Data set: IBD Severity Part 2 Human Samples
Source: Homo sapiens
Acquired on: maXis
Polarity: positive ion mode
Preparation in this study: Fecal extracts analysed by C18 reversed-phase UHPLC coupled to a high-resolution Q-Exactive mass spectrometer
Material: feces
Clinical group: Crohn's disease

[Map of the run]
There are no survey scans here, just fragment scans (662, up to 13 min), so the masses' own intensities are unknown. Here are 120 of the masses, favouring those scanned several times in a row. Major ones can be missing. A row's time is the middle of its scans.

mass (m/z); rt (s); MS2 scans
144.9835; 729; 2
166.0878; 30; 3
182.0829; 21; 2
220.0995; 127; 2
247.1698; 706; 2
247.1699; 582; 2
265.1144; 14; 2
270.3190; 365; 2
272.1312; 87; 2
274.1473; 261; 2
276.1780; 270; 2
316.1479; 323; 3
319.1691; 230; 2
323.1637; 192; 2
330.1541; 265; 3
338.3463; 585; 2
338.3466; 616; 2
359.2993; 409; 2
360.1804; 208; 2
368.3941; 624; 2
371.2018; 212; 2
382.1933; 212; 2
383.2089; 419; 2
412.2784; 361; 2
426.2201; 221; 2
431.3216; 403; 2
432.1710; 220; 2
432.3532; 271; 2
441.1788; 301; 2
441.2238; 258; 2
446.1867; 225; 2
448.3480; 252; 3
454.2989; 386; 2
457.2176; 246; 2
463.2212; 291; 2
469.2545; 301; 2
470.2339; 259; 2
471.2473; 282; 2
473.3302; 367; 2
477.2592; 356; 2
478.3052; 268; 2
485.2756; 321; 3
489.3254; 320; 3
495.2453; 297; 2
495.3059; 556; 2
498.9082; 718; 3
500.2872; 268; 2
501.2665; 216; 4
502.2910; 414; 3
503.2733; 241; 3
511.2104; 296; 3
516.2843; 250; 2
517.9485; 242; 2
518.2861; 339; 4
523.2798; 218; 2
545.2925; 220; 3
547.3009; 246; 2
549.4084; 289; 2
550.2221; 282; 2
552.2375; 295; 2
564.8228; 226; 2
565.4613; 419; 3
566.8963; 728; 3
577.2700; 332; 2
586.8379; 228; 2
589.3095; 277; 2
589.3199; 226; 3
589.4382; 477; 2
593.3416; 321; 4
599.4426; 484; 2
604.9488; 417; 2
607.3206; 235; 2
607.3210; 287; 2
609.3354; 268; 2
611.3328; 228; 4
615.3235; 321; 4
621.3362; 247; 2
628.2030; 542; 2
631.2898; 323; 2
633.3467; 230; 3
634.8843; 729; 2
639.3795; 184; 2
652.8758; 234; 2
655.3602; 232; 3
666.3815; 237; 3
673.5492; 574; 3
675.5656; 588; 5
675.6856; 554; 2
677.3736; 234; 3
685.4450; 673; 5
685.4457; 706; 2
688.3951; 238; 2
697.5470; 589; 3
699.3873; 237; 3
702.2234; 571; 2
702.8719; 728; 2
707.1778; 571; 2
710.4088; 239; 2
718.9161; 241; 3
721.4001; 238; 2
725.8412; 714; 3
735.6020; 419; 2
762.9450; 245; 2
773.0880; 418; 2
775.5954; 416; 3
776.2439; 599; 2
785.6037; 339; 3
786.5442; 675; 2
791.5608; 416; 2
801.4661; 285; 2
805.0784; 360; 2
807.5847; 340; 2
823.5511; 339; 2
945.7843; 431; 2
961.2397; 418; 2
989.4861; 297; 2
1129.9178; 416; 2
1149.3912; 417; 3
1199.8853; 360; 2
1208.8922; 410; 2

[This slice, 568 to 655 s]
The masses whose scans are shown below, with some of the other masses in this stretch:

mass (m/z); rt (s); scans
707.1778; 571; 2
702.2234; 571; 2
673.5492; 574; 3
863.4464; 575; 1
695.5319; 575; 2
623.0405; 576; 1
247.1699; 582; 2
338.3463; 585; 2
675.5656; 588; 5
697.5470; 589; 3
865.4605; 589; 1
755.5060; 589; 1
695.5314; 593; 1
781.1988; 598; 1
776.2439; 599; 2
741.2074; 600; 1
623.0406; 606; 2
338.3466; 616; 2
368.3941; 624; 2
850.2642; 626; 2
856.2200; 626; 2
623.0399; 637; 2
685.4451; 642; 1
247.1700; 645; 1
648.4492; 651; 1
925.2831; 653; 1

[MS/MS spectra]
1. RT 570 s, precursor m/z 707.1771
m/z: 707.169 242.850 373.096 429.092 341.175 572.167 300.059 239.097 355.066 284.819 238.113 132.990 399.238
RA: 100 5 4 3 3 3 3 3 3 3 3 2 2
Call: Tentative composition C30H36NaO18+. Another ion of the same compound would help confirm this.

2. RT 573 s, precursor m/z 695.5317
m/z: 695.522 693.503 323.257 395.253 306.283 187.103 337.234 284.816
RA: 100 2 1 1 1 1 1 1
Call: Tentative composition C42H72NaO6+.

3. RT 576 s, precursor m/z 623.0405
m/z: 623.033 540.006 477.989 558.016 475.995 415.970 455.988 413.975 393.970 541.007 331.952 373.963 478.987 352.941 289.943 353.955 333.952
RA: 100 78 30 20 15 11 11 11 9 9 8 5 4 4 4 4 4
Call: Reads as inorganic or metal-containing ion. A better scan would help confirm this.

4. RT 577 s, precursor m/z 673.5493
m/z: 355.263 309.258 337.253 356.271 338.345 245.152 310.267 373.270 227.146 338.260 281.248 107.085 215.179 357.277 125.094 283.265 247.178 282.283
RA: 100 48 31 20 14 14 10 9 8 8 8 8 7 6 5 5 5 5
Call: Likely formula C42H72O6 ([M+H]+, ion C42H73O6+). A better scan would help confirm this.
Peak formulas, by exact mass:
- 373.270: C24H37O3+
- 355.263: C24H35O2+
- 337.253: C24H33O+
- 309.258: C23H33+
- 283.265: C18H35O2+
- 281.248: C18H33O2+
- 245.152: C16H21O2+
- 215.179: C16H23+
- 125.094: C8H13O+
- 107.085: C8H11+

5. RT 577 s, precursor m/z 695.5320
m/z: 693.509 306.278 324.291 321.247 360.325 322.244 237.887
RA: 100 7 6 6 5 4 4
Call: Appears at about the same time as scan 4, and the two masses fit one molecule, C42H72O6, as [M+H]+ there and [M+Na]+ here. That would make the ion C42H72NaO6+.

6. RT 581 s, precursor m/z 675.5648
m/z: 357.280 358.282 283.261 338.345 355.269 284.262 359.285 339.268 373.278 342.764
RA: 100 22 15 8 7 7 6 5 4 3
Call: Likely formula C42H74O6 ([M+H]+, ion C42H75O6+). A better scan would help confirm this.
Ranked candidates for C42H74O6 [M+H]+:
- CCCCCCC(O)CCCCCCCCCCC(=O)OC1CCC2(C)C(CCC3C2CC(O)C2(C)C(C(C)CCC(=O)O)CCC32)C1 (in silico), p=0.06
- CCCCCCC(O)CCCCCCCCCCC(=O)OC1CCC2(C)C(C1)CC(O)C1C2CCC2(C)C(C(C)CCC(=O)O)CCC12 (in silico), p=0.04
- something else, p=0.90
Peak formulas, by exact mass:
- 357.280: C24H37O2+
- 339.268: C24H35O+
- 283.261: C18H35O2+

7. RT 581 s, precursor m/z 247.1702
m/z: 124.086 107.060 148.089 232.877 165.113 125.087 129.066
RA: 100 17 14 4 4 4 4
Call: Tentative composition C12H19N6+.
Peak formulas, by exact mass:
- 124.086: C6H10N3+
- 107.060: C6H7N2+

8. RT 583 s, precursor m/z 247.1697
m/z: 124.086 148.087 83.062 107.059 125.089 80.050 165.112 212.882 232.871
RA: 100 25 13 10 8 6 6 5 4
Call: Tentative composition C12H19N6+.
Peak formulas, by exact mass:
- 165.112: C8H13N4+ (loss of C4H6N2)
- 148.087: C8H10N3+ (loss of C4H9N3)
- 124.086: C6H10N3+
- 107.059: C6H7N2+
- 83.062: C4H7N2+
- 80.050: C5H6N+

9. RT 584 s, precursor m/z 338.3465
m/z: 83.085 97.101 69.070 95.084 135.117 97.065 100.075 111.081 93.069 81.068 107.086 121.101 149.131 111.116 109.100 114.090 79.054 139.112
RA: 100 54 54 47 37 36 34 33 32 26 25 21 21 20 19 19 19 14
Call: Tentative composition C22H44NO+. A better scan would help confirm this.
Peak formulas, by exact mass:
- 149.131: C11H17+
- 139.112: C9H15O+
- 135.117: C10H15+
- 121.101: C9H13+
- 114.090: C6H12NO+
- 111.116: C8H15+
- 111.081: C7H11O+
- 109.100: C8H13+
- 107.086: C8H11+
- 100.075: C5H10NO+
- 97.101: C7H13+
- 97.065: C6H9O+
- 95.084: C7H11+
- 93.069: C7H9+
- 83.085: C6H11+
- 81.068: C6H9+
- 79.054: C6H7+
- 69.070: C5H9+

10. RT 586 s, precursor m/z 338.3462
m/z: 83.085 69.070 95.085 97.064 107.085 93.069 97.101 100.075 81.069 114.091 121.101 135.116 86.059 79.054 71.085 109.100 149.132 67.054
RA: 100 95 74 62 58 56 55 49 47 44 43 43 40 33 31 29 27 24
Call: Likely formula C22H43NO ([M+H]+, ion C22H44NO+). A better scan would help confirm this.
Peak formulas, by exact mass:
- 149.132: C11H17+
- 135.116: C10H15+
- 121.101: C9H13+
- 114.091: C6H12NO+
- 109.100: C8H13+
- 107.085: C8H11+
- 100.075: C5H10NO+
- 97.101: C7H13+
- 97.064: C6H9O+
- 95.085: C7H11+
- 93.069: C7H9+
- 86.059: C4H8NO+
- 83.085: C6H11+
- 81.069: C6H9+
- 79.054: C6H7+
- 71.085: C5H11+
- 69.070: C5H9+
- 67.054: C5H7+

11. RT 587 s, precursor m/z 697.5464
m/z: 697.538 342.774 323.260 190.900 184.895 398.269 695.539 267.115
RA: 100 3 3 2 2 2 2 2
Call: Comes out with scan 6, and the two masses fit one molecule, C42H74O6, as [M+H]+ there and [M+Na]+ here. So this ion is probably C42H74NaO6+.

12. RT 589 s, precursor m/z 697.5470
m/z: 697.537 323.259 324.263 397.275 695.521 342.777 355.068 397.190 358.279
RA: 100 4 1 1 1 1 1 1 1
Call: Elutes with scan 6, and together they fit one molecule, C42H74O6, as [M+H]+ there and [M+Na]+ here. So this ion is probably C42H74NaO6+.
Peak formulas, by exact mass:
- 697.537: C42H74NaO6+ precursor
- 323.259: C20H35O3+

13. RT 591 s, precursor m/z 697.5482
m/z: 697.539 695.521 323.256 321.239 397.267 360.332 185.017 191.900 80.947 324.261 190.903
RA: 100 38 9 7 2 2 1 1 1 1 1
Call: Elutes with scan 6, and the two masses fit one molecule, C42H74O6, as [M+H]+ there and [M+Na]+ here. The ion is then C42H74NaO6+.

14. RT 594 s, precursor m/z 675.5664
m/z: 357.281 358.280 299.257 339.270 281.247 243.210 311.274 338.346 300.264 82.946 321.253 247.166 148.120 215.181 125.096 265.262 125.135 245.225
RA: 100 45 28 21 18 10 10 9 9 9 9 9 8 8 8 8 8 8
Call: Tentative composition C42H75O6+. A better scan would help confirm this.

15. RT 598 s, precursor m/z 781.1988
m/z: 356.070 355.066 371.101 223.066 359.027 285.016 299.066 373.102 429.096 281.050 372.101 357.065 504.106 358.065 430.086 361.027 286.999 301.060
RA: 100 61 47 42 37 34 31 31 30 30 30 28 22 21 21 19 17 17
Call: Reads as siloxane background ion. A better scan would help confirm this.

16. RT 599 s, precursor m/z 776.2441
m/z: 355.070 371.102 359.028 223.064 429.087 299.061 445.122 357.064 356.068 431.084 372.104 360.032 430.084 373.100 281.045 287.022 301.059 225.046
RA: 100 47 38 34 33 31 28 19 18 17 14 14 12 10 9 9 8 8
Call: Reads as siloxane background ion.

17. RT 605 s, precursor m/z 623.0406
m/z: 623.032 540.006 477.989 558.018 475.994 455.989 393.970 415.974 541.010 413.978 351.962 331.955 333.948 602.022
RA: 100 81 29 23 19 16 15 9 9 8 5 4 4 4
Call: Reads as inorganic or metal-containing ion. A better scan would help confirm this.

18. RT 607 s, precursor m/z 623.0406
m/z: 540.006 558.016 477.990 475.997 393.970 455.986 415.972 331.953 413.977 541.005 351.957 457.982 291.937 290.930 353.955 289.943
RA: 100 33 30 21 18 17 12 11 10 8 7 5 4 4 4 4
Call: Reads as inorganic or metal-containing ion. A better scan would help confirm this.

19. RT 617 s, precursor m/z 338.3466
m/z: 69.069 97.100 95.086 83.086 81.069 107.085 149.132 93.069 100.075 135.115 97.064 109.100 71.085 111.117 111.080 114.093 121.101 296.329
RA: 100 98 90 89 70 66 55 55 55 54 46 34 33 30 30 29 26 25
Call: Tentatively the lipid FA 22:1 amide (C22H43NO, [M+H]+). A better scan would help confirm this.
Peak formulas, by exact mass:
- 296.329: C20H42N+ (loss of C2H2O)
- 149.132: C11H17+
- 135.115: C10H15+
- 121.101: C9H13+
- 114.093: C6H12NO+
- 111.117: C8H15+
- 111.080: C7H11O+
- 109.100: C8H13+
- 107.085: C8H11+
- 100.075: C5H10NO+
- 97.100: C7H13+
- 97.064: C6H9O+
- 95.086: C7H11+
- 93.069: C7H9+
- 83.086: C6H11+
- 81.069: C6H9+
- 71.085: C5H11+
- 69.069: C5H9+

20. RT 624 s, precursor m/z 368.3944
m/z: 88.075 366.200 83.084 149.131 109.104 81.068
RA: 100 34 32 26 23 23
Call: Tentative composition C24H50NO+. A better scan would help confirm this.
Ranked candidates:
- 4-icosylmorpholine, CCCCCCCCCCCCCCCCCCCCN1CCOCC1 as [M+H]+, p=0.11
- cethexonium, CCCCCCCCCCCCCCCC[N+](C)(C)C1CCCCC1O as [M]+, p=0.10
- N-docosylacetamide, CCCCCCCCCCCCCCCCCCCCCCNC(C)=O as [M+H]+, p=0.04
- something else, p=0.75
Peak formulas, by exact mass:
- 149.131: C11H17+
- 88.075: C4H10NO+
- 83.084: C6H11+
- 81.068: C6H9+

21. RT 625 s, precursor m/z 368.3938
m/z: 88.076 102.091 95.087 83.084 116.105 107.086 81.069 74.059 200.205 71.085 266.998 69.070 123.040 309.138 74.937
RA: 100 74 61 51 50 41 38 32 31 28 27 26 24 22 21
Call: Tentative composition C24H50NO+. A better scan would help confirm this.
Ranked candidates:
- 4-icosylmorpholine, CCCCCCCCCCCCCCCCCCCCN1CCOCC1 as [M+H]+, p=0.13
- cethexonium, CCCCCCCCCCCCCCCC[N+](C)(C)C1CCCCC1O as [M]+, p=0.12
- N-docosylacetamide, CCCCCCCCCCCCCCCCCCCCCCNC(C)=O as [M+H]+, p=0.04
- something else, p=0.71
Peak formulas, by exact mass:
- 116.105: C6H14NO+
- 107.086: C8H11+
- 102.091: C5H12NO+
- 95.087: C7H11+
- 88.076: C4H10NO+
- 83.084: C6H11+
- 81.069: C6H9+
- 74.059: C3H8NO+
- 71.085: C5H11+
- 69.070: C5H9+

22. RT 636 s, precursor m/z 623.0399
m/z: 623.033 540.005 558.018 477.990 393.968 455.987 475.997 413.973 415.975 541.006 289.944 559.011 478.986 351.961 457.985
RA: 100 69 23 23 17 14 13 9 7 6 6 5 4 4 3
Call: Reads as inorganic or metal-containing ion. A better scan would help confirm this.

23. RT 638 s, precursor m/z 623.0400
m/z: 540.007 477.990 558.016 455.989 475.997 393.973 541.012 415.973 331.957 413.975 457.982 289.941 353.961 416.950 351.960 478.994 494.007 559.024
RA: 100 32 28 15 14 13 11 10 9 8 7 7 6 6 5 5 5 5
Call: Reads as inorganic or metal-containing ion. A better scan would help confirm this.

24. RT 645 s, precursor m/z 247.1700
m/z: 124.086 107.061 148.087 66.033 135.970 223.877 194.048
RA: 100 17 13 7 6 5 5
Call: Tentative composition C12H19N6+.
Peak formulas, by exact mass:
- 148.087: C8H10N3+ (loss of C4H9N3)
- 124.086: C6H10N3+
- 107.061: C6H7N2+
- 66.033: C4H4N+

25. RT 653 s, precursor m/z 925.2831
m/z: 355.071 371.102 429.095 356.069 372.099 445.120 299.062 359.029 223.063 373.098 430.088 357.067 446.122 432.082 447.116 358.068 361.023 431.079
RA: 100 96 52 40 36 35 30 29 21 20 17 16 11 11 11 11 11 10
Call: Reads as siloxane background ion.

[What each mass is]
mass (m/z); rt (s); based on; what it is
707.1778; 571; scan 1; tentatively C30H36NaO18+
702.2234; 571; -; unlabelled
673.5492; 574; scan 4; probably C42H72O6 [M+H]+
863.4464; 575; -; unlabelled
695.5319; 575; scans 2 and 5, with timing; probably [M+Na]+ of the molecule that gives 673.5492 (C42H72O6)
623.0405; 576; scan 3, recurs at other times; probably an inorganic or metal-containing ion (perhaps background, or a peak's tail)
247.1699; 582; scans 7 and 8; tentatively C12H19N6+
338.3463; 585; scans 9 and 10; probably C22H43NO [M+H]+
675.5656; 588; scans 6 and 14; probably C42H74O6 [M+H]+
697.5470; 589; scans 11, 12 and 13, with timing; probably [M+Na]+ of the molecule that gives 675.5656 (C42H74O6)
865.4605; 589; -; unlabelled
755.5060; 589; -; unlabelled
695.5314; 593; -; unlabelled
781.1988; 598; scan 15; probably a siloxane background ion
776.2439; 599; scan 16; probably a siloxane background ion
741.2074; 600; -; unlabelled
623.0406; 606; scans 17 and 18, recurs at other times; probably an inorganic or metal-containing ion (perhaps background, or a peak's tail)
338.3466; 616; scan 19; tentatively FA 22:1 amide, C22H43NO [M+H]+, usually a lab contaminant
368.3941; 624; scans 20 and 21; tentatively C24H50NO+
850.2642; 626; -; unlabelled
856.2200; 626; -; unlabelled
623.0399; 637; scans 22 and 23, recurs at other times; probably an inorganic or metal-containing ion (perhaps background, or a peak's tail)
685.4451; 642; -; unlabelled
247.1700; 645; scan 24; tentatively C12H19N6+
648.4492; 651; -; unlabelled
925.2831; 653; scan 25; probably a siloxane background ion

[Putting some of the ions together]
- At 574 s, 2 masses probably come from one molecule, C42H72O6: 673.5492 [M+H]+ and 695.5319 [M+Na]+.
- At 588 s, 2 masses probably come from one molecule, C42H74O6: 675.5656 [M+H]+ and 697.5470 [M+Na]+.